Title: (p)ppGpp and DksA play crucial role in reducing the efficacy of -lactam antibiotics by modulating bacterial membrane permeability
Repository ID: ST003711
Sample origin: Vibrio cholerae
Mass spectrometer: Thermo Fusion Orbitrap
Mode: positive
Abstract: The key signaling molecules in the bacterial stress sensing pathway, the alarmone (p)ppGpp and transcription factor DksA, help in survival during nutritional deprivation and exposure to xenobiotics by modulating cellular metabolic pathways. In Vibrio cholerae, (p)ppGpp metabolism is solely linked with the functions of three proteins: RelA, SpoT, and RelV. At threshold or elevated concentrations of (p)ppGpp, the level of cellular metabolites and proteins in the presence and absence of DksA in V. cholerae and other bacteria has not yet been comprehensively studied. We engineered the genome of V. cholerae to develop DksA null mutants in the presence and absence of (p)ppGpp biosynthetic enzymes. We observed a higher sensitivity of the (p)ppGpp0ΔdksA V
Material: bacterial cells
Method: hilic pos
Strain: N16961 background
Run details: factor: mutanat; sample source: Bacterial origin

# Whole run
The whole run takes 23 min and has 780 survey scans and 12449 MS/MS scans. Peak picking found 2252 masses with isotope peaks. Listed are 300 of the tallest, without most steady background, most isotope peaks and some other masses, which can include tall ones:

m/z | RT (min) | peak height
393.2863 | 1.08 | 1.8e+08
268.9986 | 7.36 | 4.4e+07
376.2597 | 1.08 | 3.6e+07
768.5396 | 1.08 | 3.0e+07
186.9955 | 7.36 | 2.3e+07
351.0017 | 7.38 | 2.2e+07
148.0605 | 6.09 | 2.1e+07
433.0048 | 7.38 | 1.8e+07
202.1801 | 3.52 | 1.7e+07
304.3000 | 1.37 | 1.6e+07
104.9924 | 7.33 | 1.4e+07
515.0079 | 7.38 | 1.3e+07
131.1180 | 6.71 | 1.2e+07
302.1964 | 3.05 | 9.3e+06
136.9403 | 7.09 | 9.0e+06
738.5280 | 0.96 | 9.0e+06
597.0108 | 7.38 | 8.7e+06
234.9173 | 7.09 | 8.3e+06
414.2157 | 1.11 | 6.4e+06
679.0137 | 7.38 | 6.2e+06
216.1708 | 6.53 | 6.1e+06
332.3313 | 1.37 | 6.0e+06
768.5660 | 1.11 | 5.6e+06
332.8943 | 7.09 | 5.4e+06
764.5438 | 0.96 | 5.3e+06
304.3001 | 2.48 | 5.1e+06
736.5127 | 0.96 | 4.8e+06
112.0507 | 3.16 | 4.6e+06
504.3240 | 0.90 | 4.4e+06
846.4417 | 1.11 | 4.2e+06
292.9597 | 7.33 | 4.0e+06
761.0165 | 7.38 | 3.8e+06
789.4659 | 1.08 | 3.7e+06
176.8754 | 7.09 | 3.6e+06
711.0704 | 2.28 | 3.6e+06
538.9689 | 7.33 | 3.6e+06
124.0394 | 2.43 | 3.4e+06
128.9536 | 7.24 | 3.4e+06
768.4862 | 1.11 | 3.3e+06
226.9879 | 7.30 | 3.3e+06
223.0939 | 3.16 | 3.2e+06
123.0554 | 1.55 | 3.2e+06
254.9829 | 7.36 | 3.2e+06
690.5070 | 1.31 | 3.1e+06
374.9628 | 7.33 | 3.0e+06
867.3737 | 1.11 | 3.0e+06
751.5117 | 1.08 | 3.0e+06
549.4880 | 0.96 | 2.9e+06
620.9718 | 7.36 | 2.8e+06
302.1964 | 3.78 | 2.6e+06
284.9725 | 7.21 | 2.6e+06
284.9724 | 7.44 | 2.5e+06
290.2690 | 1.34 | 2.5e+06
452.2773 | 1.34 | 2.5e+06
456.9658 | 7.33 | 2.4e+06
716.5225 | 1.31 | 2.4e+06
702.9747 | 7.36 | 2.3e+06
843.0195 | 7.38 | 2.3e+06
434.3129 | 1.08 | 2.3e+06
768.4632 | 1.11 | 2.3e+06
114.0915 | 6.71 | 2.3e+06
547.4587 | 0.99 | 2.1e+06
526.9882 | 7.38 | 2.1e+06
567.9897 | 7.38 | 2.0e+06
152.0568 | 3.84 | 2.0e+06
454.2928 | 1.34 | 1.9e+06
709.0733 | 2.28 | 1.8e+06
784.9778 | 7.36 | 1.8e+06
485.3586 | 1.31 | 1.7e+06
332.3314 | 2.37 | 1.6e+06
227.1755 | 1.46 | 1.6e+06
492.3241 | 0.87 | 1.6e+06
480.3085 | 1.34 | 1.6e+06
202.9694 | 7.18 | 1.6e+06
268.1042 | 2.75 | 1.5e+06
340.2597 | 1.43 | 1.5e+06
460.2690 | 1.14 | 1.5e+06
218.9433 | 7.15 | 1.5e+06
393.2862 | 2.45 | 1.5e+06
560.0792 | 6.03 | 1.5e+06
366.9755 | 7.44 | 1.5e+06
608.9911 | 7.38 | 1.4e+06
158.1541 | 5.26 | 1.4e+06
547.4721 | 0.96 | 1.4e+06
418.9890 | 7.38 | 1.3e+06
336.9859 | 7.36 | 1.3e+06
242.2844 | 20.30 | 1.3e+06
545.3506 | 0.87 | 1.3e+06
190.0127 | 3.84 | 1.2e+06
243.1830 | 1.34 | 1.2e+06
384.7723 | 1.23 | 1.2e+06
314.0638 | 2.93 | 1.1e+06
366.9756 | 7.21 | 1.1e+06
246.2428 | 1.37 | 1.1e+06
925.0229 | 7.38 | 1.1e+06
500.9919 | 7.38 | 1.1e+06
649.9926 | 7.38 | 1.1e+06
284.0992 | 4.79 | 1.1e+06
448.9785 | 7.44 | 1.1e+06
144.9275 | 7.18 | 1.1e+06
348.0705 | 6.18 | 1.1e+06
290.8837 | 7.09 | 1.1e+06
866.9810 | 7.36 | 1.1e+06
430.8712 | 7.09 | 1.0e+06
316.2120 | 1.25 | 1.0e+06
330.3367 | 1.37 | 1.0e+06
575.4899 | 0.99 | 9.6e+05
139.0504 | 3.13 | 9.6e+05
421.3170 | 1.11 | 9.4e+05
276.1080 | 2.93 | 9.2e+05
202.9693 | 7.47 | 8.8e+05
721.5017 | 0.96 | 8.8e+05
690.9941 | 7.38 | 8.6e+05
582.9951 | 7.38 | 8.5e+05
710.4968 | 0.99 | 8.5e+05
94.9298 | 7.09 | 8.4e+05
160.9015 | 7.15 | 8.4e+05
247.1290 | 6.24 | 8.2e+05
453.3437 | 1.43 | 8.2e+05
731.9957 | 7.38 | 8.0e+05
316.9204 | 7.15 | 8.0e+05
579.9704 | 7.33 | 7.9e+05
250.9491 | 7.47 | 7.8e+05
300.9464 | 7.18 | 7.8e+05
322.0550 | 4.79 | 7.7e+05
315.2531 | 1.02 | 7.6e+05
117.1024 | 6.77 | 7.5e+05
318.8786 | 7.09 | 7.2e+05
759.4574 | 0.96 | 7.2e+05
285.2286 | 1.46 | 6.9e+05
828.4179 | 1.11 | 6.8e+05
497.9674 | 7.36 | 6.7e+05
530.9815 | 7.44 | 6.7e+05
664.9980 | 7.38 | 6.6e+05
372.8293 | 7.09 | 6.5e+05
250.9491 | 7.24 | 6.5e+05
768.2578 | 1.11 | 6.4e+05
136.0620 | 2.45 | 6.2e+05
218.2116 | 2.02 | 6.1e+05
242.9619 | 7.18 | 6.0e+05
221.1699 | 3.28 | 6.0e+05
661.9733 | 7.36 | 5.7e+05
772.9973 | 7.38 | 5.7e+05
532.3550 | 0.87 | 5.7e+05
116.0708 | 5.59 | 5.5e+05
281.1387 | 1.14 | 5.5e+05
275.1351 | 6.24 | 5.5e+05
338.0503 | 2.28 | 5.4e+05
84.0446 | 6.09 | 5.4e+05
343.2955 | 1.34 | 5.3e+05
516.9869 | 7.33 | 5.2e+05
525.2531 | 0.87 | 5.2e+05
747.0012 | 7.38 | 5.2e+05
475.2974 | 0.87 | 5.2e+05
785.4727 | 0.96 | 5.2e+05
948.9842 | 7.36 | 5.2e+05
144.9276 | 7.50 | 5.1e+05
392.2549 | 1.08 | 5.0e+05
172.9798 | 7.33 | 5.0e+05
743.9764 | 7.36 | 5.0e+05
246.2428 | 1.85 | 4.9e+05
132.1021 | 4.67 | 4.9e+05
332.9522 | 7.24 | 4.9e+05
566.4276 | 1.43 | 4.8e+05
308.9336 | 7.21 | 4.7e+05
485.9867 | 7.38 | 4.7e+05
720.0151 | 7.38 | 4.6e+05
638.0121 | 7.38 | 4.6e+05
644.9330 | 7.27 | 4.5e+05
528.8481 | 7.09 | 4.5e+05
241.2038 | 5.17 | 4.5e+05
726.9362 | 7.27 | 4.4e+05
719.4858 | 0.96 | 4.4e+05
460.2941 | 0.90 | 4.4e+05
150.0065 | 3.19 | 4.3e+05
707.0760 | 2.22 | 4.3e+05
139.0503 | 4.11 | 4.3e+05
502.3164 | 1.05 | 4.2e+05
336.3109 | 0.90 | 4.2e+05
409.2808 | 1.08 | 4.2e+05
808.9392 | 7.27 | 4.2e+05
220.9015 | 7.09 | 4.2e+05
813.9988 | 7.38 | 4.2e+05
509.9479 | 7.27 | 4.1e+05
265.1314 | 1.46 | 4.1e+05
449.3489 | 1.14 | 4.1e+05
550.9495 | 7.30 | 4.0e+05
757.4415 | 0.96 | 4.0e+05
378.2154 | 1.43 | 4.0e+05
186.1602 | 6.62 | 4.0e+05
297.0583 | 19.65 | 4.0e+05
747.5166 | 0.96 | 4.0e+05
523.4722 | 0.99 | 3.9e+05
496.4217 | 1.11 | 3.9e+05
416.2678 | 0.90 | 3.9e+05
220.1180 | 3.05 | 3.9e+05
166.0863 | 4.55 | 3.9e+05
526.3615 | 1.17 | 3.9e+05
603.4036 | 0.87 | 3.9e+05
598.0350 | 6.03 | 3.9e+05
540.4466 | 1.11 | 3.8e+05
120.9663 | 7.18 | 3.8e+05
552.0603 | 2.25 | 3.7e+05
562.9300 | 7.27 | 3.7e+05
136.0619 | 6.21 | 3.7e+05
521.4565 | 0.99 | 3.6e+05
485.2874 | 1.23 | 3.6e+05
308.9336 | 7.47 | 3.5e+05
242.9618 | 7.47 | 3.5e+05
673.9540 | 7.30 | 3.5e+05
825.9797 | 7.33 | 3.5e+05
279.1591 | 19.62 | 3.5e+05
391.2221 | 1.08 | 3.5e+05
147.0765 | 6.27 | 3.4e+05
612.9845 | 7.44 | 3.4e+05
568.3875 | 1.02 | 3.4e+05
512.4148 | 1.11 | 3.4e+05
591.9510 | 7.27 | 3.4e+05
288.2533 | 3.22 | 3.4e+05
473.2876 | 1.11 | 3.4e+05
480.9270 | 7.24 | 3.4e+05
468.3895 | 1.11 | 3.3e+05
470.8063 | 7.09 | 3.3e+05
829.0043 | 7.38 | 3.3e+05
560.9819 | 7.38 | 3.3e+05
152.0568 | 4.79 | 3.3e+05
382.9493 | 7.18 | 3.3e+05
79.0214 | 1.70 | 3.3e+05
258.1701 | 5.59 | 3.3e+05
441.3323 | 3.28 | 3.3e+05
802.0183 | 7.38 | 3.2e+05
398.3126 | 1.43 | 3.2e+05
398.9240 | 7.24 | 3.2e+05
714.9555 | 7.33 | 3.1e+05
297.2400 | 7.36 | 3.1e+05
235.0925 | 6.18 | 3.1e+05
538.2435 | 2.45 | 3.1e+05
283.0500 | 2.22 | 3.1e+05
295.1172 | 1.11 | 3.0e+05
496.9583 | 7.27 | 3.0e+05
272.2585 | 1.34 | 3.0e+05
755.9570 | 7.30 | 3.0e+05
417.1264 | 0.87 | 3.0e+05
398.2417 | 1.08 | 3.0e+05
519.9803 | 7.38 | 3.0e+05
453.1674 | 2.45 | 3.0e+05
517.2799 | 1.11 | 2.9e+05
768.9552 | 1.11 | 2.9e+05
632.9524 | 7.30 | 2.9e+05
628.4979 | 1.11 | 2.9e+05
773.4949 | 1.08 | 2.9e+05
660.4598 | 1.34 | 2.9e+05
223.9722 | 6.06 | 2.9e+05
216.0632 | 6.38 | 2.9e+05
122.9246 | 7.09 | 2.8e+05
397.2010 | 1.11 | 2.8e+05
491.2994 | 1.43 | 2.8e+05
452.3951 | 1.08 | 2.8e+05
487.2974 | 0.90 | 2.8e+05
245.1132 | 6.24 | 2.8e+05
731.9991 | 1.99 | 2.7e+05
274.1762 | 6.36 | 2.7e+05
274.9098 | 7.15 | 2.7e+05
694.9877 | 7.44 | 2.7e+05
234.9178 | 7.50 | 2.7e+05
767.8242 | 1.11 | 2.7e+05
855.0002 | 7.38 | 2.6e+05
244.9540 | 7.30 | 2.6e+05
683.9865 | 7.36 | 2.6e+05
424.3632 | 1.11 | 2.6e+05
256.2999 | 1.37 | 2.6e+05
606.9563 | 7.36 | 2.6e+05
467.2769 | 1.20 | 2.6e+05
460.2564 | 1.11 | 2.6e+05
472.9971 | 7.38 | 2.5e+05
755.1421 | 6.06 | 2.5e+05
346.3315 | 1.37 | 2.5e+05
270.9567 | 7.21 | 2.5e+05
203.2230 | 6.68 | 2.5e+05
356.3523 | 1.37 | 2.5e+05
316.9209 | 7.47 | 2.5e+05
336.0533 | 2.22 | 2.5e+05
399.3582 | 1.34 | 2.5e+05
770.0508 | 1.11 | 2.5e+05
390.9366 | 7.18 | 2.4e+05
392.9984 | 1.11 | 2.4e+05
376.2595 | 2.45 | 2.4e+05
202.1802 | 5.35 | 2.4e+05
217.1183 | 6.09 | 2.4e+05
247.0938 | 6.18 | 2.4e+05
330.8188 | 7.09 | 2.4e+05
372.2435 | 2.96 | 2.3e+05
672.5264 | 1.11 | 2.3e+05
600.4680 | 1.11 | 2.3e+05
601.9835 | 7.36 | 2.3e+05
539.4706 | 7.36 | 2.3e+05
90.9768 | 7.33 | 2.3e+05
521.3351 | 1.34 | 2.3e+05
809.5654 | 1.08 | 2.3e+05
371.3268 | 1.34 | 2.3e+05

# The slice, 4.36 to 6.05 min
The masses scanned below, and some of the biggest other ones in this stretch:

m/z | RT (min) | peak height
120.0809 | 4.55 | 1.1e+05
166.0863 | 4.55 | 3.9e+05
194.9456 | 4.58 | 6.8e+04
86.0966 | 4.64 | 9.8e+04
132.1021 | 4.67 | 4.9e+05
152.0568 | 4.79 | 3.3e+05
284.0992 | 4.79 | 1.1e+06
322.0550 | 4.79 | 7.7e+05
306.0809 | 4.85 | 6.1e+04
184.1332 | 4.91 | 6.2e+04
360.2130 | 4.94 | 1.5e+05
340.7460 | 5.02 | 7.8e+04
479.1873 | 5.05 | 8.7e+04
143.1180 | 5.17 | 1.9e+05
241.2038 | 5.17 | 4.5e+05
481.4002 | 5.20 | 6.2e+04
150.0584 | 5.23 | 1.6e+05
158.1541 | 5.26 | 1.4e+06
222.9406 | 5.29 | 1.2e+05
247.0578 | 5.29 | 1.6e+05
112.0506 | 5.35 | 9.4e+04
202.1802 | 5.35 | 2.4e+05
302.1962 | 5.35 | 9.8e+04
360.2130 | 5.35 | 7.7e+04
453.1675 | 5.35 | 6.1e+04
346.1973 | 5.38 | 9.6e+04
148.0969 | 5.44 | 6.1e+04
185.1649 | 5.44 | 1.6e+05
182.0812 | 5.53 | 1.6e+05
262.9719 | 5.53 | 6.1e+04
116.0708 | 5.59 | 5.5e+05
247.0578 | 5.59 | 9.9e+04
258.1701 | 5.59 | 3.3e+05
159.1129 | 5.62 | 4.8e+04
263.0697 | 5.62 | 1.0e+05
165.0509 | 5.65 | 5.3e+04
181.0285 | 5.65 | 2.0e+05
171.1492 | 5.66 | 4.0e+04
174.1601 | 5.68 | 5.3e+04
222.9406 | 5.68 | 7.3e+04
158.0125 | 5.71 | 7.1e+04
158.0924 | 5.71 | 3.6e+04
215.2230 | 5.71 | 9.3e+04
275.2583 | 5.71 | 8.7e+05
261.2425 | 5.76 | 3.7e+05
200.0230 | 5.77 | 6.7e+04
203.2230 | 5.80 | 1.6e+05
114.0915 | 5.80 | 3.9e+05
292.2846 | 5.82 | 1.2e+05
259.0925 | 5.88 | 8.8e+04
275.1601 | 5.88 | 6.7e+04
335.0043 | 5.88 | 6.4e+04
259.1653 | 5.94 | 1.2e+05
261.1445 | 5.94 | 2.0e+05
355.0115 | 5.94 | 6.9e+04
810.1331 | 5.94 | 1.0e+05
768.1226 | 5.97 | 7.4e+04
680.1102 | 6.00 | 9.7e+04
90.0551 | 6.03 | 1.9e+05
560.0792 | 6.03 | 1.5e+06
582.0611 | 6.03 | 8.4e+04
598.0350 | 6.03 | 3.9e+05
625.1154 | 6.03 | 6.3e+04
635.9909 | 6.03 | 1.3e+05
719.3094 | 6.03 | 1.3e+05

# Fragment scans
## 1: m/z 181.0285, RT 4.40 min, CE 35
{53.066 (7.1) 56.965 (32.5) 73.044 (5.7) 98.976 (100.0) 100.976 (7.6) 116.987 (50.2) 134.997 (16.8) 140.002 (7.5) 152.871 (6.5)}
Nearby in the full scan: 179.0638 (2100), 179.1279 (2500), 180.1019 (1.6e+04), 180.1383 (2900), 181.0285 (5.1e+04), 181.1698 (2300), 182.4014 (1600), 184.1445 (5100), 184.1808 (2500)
Reads as inorganic or metal-containing ion.

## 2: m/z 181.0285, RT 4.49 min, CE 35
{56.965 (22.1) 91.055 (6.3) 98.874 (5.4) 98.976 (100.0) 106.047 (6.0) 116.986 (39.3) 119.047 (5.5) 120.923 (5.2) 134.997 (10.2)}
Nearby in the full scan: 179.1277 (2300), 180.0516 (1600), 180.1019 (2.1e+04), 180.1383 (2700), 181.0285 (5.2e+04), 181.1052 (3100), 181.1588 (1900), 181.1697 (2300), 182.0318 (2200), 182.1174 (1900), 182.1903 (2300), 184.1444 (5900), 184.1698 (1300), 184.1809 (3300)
Reads as inorganic or metal-containing ion.

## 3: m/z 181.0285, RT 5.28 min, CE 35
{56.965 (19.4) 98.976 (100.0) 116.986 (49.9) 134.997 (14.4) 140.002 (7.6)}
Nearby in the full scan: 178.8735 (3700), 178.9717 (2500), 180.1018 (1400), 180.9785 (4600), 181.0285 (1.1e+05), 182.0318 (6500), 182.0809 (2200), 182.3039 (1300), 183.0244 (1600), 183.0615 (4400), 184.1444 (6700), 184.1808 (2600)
Reads as inorganic or metal-containing ion.

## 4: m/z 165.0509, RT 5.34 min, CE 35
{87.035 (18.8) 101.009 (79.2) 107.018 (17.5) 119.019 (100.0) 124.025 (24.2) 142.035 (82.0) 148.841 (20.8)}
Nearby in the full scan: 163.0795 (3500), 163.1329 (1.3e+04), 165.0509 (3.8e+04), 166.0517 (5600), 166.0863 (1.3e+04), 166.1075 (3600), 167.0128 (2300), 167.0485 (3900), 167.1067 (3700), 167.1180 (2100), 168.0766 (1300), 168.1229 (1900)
Probably not a sample metabolite as such: magnesium adduct ion, MgC6H9N2O2+.

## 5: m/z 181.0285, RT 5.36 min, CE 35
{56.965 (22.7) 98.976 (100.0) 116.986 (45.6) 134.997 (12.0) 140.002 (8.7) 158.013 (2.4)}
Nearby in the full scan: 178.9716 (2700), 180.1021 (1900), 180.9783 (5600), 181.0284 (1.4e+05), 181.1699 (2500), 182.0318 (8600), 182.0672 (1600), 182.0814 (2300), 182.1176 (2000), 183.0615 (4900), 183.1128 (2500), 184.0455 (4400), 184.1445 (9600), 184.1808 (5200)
Reads as inorganic or metal-containing ion.

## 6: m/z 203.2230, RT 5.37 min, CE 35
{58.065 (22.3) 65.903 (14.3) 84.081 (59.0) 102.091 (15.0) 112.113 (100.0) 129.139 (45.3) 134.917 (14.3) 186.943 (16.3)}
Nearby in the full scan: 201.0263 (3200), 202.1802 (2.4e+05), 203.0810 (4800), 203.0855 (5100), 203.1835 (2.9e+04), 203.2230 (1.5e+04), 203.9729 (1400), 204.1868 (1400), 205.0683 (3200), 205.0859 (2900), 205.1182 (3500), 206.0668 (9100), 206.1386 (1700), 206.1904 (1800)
Tentative composition C10H27N4+. The call may need more than this one scan. The spectrum may be mixed.

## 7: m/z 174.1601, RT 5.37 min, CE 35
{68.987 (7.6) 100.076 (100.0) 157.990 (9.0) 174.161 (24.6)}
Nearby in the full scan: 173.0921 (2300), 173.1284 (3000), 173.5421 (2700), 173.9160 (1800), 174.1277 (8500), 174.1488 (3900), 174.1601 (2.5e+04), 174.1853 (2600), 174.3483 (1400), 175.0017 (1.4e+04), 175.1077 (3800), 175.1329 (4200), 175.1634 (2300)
C8H20N3O+; most likely C8H19N3O as [M+H]+. No structure assigned.
Peak formulas, by exact mass:
174.161 = C8H20N3O+ (precursor)
100.076 = C5H10NO+ (C3H10N2 lost)

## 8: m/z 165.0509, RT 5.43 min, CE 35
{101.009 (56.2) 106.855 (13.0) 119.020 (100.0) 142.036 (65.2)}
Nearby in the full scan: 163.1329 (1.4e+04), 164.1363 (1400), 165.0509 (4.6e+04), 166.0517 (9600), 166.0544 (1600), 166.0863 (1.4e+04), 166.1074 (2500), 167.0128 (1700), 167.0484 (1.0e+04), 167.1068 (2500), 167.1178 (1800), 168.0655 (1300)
Probably not a sample metabolite as such: magnesium adduct ion, MgC6H9N2O2+.

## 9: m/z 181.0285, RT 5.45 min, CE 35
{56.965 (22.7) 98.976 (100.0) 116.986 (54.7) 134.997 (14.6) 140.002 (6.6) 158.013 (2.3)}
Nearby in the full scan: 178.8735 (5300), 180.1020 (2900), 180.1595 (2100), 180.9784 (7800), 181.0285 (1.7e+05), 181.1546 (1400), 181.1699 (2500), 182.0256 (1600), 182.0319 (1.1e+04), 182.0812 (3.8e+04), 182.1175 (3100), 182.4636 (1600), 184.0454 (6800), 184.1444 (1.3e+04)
Reads as inorganic or metal-containing ion.

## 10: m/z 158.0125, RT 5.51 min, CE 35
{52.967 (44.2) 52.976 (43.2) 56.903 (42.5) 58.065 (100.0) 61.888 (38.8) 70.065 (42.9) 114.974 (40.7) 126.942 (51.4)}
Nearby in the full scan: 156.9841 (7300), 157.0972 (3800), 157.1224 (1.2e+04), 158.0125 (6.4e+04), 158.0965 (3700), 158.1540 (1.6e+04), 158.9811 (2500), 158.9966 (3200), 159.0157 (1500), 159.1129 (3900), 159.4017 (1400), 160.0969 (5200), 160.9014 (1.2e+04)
Reads as inorganic or metal-containing ion.

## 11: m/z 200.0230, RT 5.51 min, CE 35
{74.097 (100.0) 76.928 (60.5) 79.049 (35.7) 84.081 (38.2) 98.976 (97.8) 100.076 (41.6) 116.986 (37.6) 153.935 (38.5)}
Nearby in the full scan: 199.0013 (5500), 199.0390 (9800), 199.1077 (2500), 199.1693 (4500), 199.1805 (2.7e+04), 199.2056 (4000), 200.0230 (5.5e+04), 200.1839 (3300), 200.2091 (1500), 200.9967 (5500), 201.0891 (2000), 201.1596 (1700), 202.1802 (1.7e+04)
Reads as inorganic or metal-containing ion.

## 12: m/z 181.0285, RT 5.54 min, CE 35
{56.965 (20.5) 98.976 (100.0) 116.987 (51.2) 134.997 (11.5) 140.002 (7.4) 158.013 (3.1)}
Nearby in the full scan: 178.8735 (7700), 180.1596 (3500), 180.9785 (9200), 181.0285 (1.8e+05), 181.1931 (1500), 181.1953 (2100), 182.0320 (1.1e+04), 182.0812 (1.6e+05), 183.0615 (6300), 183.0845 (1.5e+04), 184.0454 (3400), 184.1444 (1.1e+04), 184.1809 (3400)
Reads as inorganic or metal-containing ion.

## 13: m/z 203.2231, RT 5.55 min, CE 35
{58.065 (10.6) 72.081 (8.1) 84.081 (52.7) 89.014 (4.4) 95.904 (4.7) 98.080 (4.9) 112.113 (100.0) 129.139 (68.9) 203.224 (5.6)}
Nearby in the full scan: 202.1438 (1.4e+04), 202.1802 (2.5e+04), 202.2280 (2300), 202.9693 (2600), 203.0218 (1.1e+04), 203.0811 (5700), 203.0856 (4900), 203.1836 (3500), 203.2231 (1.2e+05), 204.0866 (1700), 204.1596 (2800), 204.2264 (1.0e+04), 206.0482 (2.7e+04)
Level 2: Spermine | C10H26N4 | [M+H]+ | NCCCNCCCCNCCCN. Compound class: Organonitrogen compounds.
Peak formulas, by exact mass:
203.224 = C10H27N4+ (precursor)
129.139 = C7H17N2+ (C3H10N2 lost)
84.081 = C5H10N+
72.081 = C4H10N+ (C6H17N3 lost)
58.065 = C3H8N+ (C7H19N3 lost)

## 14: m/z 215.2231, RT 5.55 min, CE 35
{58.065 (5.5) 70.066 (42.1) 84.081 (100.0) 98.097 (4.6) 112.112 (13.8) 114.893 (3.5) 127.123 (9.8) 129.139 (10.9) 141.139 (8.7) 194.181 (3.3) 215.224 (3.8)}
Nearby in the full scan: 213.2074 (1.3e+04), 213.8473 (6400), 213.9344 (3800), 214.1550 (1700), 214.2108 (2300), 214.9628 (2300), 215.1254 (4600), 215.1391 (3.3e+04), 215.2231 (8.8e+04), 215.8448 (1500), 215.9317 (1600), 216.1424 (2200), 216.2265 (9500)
C11H27N4+; most likely C11H26N4 as [M+H]+. No structure assigned. Class: Organonitrogen compounds.
Peak formulas, by exact mass:
215.224 = C11H27N4+ (precursor)
141.139 = C8H17N2+ (C3H10N2 lost)
129.139 = C7H17N2+ (C4H10N2 lost)
127.123 = C7H15N2+ (C4H12N2 lost)
112.112 = C7H14N+ (C4H13N3 lost)
98.097 = C6H12N+ (C5H15N3 lost)
84.081 = C5H10N+ (C6H17N3 lost)
70.066 = C4H8N+ (C7H19N3 lost)
58.065 = C3H8N+ (C8H19N3 lost)
Structure candidates for C11H26N4 [M+H]+, most likely first:
C=NCCCNCCCCNCCCN: 0.23
1,4,8,12-tetrazacyclopentadecane, C1CNCCCNCCNCCCNC1: 0.06
1,4,7,11-tetrazacyclopentadecane, C1CCNCCNCCNCCCNC1: 0.04
something else: 0.67

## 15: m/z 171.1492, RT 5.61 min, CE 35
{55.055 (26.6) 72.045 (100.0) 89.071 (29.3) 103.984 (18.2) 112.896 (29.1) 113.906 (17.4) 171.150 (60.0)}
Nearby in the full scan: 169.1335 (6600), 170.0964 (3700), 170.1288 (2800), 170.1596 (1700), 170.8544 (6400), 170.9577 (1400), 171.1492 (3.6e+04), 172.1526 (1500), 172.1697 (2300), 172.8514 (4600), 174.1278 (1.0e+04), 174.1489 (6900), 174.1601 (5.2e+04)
C9H19N2O+; most likely C9H18N2O as [M+H]+. No structure assigned.
Peak formulas, by exact mass:
171.150 = C9H19N2O+ (precursor)
89.071 = C3H9N2O+ (C6H10 lost)
72.045 = C3H6NO+ (C6H13N lost)
55.055 = C4H7+ (C5H12N2O lost)
Structure candidates for C9H18N2O [M+H]+, most likely first:
3-Cyclohexyl-1,1-dimethylurea, CN(C)C(=O)NC1CCCCC1: 0.19
something else: 0.81

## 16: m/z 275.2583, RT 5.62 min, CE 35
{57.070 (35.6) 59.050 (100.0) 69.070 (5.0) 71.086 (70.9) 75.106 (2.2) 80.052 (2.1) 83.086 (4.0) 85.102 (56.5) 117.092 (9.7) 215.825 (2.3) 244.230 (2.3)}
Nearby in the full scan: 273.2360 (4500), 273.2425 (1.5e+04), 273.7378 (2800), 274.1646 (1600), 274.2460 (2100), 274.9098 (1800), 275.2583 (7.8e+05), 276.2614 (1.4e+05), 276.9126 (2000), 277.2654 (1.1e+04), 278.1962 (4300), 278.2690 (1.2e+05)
C16H35O3+; most likely C16H34O3 as [M+H]+. No structure assigned.
Peak formulas, by exact mass:
117.092 = C6H13O2+ (C10H22O lost)
85.102 = C6H13+ (C10H22O3 lost)
83.086 = C6H11+
71.086 = C5H11+
69.070 = C5H9+
59.050 = C3H7O+
57.070 = C4H9+
Structure candidates for C16H34O3 [M+H]+, most likely first:
1-(1-decoxypropan-2-yloxy)propan-2-ol, CCCCCCCCCCOCC(C)OCC(C)O: 0.11
CC(C)CCCC(C)CCOCC(C)OCC(C)O (in silico): 0.08
something else: 0.81

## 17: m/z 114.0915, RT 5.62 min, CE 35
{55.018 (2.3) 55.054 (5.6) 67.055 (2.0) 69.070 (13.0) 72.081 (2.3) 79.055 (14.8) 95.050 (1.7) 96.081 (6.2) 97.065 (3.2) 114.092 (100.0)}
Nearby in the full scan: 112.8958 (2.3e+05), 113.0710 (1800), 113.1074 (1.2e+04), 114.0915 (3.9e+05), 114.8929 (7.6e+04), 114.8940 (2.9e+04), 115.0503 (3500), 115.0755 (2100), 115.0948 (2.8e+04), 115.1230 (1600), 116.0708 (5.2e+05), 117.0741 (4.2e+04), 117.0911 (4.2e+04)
Ion formula C6H12NO+; adduct and structure open.
Peak formulas, by exact mass:
114.092 = C6H12NO+ (precursor)
97.065 = C6H9O+ (NH3 lost)
96.081 = C6H10N+ (H2O lost)
79.055 = C6H7+ (H2O + NH3 lost)
72.081 = C4H10N+ (C2H2O lost)
69.070 = C5H9+ (CH3NO lost)
67.055 = C5H7+ (CH5NO lost)
55.054 = C4H7+ (C2H5NO lost)
55.018 = C3H3O+ (C3H9N lost)

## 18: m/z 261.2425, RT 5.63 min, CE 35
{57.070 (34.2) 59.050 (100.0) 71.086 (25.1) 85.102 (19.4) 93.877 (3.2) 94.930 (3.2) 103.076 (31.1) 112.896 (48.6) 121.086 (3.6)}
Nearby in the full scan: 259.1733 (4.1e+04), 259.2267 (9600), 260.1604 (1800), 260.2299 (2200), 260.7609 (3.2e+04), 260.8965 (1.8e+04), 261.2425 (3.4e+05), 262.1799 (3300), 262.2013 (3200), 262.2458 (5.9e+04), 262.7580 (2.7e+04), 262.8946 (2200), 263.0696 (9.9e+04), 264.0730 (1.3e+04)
C15H33O3+; most likely C15H32O3 as [M+H]+. No structure assigned. Class: Organooxygen compounds.
Peak formulas, by exact mass:
103.076 = C5H11O2+ (C10H22O lost)
85.102 = C6H13+ (C9H20O3 lost)
71.086 = C5H11+ (C10H22O3 lost)
59.050 = C3H7O+
57.070 = C4H9+
Structure candidates for C15H32O3 [M+H]+, most likely first:
1-[2-(2-methoxyethoxy)ethoxy]decane, CCCCCCCCCCOCCOCCOC: 0.45
something else: 0.55

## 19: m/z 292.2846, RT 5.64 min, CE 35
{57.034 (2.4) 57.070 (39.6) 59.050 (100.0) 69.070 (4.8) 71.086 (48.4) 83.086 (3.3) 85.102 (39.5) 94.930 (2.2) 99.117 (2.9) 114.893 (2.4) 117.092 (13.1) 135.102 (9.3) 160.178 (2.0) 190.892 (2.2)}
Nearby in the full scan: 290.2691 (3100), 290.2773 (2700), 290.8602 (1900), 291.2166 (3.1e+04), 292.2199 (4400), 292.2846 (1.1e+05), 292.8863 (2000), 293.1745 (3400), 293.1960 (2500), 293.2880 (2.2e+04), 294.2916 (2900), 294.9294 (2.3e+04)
C16H38NO3+; most likely C16H34O3 as [M+NH4]+. No structure assigned.
Peak formulas, by exact mass:
135.102 = C6H15O3+ (C10H23N lost)
117.092 = C6H13O2+
85.102 = C6H13+
71.086 = C5H11+
69.070 = C5H9+
59.050 = C3H7O+
57.070 = C4H9+

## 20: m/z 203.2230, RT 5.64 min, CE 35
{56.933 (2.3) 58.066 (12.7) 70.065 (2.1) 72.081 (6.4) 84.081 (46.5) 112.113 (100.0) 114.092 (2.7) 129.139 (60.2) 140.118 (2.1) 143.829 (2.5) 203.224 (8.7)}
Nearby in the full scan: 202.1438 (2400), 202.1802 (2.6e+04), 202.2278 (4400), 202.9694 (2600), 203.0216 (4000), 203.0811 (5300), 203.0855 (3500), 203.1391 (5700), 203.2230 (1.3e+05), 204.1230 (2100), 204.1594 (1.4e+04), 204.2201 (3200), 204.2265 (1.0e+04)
Neutral formula C10H26N4 ([M+H]+); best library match Spermine, SMILES NCCCNCCCCNCCCN. Regioisomers cannot be ruled out by MS2. Belongs to Organic nitrogen compounds / Organonitrogen compounds.
Peak formulas, by exact mass:
203.224 = C10H27N4+ (precursor)
129.139 = C7H17N2+ (C3H10N2 lost)
84.081 = C5H10N+
72.081 = C4H10N+ (C6H17N3 lost)
70.065 = C4H8N+
58.066 = C3H8N+ (C7H19N3 lost)

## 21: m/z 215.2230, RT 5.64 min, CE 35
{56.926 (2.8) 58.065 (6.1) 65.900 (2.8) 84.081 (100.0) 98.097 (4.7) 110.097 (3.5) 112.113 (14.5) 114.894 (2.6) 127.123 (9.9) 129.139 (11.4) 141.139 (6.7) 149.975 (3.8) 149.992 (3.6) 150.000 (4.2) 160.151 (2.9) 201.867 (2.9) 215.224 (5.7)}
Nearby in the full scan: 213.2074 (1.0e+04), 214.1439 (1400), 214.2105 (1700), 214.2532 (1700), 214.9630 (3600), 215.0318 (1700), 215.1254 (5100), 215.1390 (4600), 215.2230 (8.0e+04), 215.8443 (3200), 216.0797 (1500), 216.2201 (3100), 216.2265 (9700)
C11H27N4+; most likely C11H26N4 as [M+H]+. No structure assigned. Class: Organonitrogen compounds.
Peak formulas, by exact mass:
215.224 = C11H27N4+ (precursor)
141.139 = C8H17N2+ (C3H10N2 lost)
129.139 = C7H17N2+ (C4H10N2 lost)
127.123 = C7H15N2+ (C4H12N2 lost)
112.113 = C7H14N+ (C4H13N3 lost)
98.097 = C6H12N+ (C5H15N3 lost)
84.081 = C5H10N+ (C6H17N3 lost)
58.065 = C3H8N+ (C8H19N3 lost)
Structure candidates for C11H26N4 [M+H]+, most likely first:
C=NCCCNCCCCNCCCN: 0.23
1,4,8,12-tetrazacyclopentadecane, C1CNCCCNCCNCCCNC1: 0.06
1,4,7,11-tetrazacyclopentadecane, C1CCNCCNCCNCCCNC1: 0.04
something else: 0.67

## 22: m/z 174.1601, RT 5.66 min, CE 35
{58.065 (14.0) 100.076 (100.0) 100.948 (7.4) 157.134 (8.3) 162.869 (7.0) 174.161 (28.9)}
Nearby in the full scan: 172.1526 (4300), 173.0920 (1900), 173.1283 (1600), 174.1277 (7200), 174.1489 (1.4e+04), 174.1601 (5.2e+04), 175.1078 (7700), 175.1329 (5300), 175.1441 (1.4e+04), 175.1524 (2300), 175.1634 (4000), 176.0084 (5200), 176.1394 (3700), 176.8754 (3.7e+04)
C8H20N3O+; most likely C8H19N3O as [M+H]+. No structure assigned. Class: Carboxylic acids and derivatives.
Peak formulas, by exact mass:
174.161 = C8H20N3O+ (precursor)
157.134 = C8H17N2O+ (NH3 lost)
100.076 = C5H10NO+ (C3H10N2 lost)
58.065 = C3H8N+ (C5H12N2O lost)

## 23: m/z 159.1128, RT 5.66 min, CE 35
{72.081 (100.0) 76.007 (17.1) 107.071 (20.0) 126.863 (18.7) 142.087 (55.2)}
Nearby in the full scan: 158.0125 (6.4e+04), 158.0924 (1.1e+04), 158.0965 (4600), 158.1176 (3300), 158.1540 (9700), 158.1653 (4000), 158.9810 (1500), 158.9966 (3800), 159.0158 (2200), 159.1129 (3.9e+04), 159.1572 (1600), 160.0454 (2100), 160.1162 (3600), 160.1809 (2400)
C7H15N2O2+; most likely C7H14N2O2 as [M+H]+. No structure assigned.
Peak formulas, by exact mass:
142.087 = C7H12NO2+ (NH3 lost)
72.081 = C4H10N+ (C3H5NO2 lost)
Structure candidates for C7H14N2O2 [M+H]+, most likely first:
2-[acetyl(methyl)amino]butanamide, CCC(C(N)=O)N(C)C(C)=O: 0.07
2-[acetyl(propan-2-yl)amino]acetamide, CC(=O)N(CC(N)=O)C(C)C: 0.03
something else: 0.90

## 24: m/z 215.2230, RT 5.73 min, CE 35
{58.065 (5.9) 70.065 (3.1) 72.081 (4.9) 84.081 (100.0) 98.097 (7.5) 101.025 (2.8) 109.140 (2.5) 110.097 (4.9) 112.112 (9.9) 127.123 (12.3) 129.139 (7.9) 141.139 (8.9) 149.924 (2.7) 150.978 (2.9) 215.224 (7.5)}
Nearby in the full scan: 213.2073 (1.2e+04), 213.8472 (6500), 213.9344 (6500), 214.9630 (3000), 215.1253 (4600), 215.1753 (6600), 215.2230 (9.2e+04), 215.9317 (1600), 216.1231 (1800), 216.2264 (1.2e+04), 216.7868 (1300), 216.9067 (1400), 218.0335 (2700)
C11H27N4+; most likely C11H26N4 as [M+H]+. No structure assigned. Class: Organonitrogen compounds.
Peak formulas, by exact mass:
215.224 = C11H27N4+ (precursor)
141.139 = C8H17N2+ (C3H10N2 lost)
129.139 = C7H17N2+ (C4H10N2 lost)
127.123 = C7H15N2+ (C4H12N2 lost)
112.112 = C7H14N+ (C4H13N3 lost)
110.097 = C7H12N+
98.097 = C6H12N+ (C5H15N3 lost)
84.081 = C5H10N+ (C6H17N3 lost)
72.081 = C4H10N+ (C7H17N3 lost)
58.065 = C3H8N+ (C8H19N3 lost)
Structure candidates for C11H26N4 [M+H]+, most likely first:
C=NCCCNCCCCNCCCN: 0.23
1,4,8,12-tetrazacyclopentadecane, C1CNCCCNCCNCCCNC1: 0.06
1,4,7,11-tetrazacyclopentadecane, C1CCNCCNCCNCCCNC1: 0.04
something else: 0.67

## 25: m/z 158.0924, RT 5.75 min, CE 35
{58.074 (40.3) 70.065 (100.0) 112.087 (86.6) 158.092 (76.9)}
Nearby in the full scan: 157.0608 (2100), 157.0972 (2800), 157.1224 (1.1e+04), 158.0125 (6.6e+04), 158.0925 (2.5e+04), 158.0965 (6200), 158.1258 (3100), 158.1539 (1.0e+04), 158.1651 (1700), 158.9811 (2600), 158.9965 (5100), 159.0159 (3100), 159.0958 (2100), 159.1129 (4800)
Ion formula C6H12N3O2+; adduct and structure open. Class: Carboxylic acids and derivatives.
Peak formulas, by exact mass:
158.092 = C6H12N3O2+ (precursor)
112.087 = C5H10N3+ (CH2O2 lost)
70.065 = C4H8N+ (C2H4N2O2 lost)
Structure candidates for C6H11N3O2 [M+H]+, most likely first:
4,6-dimethyl-1,2,5-triazepane-3,7-dione, CC1NC(C)C(O)=NN=C1O: 0.18
something else: 0.82

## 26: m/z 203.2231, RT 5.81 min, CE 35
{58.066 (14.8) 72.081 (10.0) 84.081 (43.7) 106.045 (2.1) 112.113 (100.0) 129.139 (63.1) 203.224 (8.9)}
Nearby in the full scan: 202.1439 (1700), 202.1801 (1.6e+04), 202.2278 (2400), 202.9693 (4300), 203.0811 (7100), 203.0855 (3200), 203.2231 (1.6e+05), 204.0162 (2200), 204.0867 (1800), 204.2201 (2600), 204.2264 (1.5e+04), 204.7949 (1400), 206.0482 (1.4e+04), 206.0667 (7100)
C10H26N4, seen as [M+H]+. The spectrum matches Spermine, C(N)CCNCCCCNCCCN (MSI level 2). Belongs to Organic nitrogen compounds / Organonitrogen compounds.
Peak formulas, by exact mass:
203.224 = C10H27N4+ (precursor)
129.139 = C7H17N2+ (C3H10N2 lost)
84.081 = C5H10N+
72.081 = C4H10N+ (C6H17N3 lost)
58.066 = C3H8N+ (C7H19N3 lost)

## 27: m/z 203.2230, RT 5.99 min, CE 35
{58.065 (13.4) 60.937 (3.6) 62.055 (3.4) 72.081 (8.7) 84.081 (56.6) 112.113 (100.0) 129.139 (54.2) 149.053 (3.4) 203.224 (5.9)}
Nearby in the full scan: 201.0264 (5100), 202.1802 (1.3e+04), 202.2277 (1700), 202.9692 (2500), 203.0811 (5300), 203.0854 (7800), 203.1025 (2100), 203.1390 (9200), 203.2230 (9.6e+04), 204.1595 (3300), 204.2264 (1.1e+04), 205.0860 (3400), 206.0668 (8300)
[M+H]+ of Spermine (C10H26N4); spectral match. NCCCNCCCCNCCCN A positional isomer or stereoisomer could give the same spectrum. Belongs to Organic nitrogen compounds / Organonitrogen compounds.
Peak formulas, by exact mass:
203.224 = C10H27N4+ (precursor)
129.139 = C7H17N2+ (C3H10N2 lost)
84.081 = C5H10N+
72.081 = C4H10N+ (C6H17N3 lost)
58.065 = C3H8N+ (C7H19N3 lost)

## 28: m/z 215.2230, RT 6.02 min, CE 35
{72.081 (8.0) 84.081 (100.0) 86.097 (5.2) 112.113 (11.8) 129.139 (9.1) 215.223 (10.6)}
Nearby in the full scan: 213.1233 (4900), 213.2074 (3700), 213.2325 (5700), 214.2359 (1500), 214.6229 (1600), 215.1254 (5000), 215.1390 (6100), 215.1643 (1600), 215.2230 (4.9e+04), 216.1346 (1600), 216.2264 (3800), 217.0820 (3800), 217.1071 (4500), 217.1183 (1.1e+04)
C11H27N4+; most likely C11H26N4 as [M+H]+. No structure assigned. Class: Organonitrogen compounds.
Peak formulas, by exact mass:
215.223 = C11H27N4+ (precursor)
129.139 = C7H17N2+ (C4H10N2 lost)
112.113 = C7H14N+ (C4H13N3 lost)
86.097 = C5H12N+ (C6H15N3 lost)
84.081 = C5H10N+ (C6H17N3 lost)
72.081 = C4H10N+ (C7H17N3 lost)

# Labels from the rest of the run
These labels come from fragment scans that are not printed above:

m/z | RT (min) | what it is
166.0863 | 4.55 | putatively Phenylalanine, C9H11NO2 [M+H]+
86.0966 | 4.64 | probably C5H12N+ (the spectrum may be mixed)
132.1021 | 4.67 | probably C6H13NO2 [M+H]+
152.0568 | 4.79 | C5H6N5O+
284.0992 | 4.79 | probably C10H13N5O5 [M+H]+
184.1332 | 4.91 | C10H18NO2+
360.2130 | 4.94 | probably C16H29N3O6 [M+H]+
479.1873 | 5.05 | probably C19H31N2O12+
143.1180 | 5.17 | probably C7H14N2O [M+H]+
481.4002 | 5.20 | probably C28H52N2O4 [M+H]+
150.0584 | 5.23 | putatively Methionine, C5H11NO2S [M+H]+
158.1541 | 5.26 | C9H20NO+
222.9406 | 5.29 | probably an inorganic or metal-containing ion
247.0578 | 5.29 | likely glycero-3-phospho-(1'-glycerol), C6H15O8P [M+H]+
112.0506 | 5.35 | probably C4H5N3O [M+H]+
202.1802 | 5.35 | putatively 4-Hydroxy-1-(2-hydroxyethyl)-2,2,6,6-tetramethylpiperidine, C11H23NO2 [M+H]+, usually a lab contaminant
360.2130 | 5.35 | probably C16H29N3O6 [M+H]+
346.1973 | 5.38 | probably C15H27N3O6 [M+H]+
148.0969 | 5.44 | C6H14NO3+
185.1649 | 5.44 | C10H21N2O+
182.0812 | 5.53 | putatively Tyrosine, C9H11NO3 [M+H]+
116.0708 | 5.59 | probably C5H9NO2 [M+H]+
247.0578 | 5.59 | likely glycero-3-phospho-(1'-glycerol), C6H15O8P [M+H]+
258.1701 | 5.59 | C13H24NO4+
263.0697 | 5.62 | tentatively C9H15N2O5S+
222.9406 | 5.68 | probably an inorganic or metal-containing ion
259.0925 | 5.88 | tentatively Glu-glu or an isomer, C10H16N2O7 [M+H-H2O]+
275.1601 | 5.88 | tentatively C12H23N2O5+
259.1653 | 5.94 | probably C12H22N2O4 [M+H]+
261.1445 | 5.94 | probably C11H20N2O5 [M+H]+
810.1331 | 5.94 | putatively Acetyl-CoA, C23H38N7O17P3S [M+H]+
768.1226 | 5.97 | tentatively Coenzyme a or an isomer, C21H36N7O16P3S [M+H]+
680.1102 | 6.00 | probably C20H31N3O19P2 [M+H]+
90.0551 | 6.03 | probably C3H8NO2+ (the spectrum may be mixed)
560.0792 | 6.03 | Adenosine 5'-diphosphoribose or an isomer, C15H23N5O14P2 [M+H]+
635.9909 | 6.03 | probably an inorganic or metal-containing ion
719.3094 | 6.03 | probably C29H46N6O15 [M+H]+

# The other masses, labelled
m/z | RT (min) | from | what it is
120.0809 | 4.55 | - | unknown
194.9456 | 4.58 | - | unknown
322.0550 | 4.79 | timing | probably [M+K]+ of the molecule that gives 284.0992 (C10H13N5O5)
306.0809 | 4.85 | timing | probably [M+Na]+ of the molecule that gives 284.0992 (C10H13N5O5)
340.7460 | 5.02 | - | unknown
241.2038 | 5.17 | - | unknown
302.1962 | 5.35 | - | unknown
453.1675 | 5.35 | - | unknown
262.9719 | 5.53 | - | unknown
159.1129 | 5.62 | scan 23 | probably C7H14N2O2 [M+H]+
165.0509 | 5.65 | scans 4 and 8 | probably a magnesium adduct ion
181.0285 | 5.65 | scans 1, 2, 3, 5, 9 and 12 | probably an inorganic or metal-containing ion
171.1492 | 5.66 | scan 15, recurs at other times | probably C9H18N2O [M+H]+ (perhaps background, or a peak's tail)
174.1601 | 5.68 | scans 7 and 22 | probably C8H19N3O [M+H]+
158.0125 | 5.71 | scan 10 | probably an inorganic or metal-containing ion
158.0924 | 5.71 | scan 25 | C6H12N3O2+
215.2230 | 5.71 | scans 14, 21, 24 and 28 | probably C11H26N4 [M+H]+
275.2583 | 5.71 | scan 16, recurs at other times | probably C16H34O3 [M+H]+ (perhaps background, or a peak's tail)
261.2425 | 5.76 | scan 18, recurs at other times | probably C15H32O3 [M+H]+ (perhaps background, or a peak's tail)
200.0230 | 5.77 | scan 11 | probably an inorganic or metal-containing ion
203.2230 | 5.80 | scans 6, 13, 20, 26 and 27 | putatively Spermine, C10H26N4 [M+H]+
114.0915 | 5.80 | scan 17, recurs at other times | C6H12NO+ (perhaps background, or a peak's tail)
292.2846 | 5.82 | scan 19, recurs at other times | probably C16H34O3 [M+NH4]+ (perhaps background, or a peak's tail)
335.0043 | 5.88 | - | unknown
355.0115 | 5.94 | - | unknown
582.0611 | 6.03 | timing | probably [M+Na]+ of the molecule that gives 560.0792 (Adenosine 5'-diphosphoribose or an isomer)
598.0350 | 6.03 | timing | probably [M+K]+ of the molecule that gives 560.0792 (Adenosine 5'-diphosphoribose or an isomer)
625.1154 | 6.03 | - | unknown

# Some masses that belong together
- At 4.79 min, 3 masses probably come from one molecule, C10H13N5O5: 284.0992 [M+H]+, 306.0809 [M+Na]+ and 322.0550 [M+K]+.
- At 6.03 min, 3 masses probably come from one molecule, Adenosine 5'-diphosphoribose or an isomer (C15H23N5O14P2): 560.0792 [M+H]+, 582.0611 [M+Na]+ and 598.0350 [M+K]+.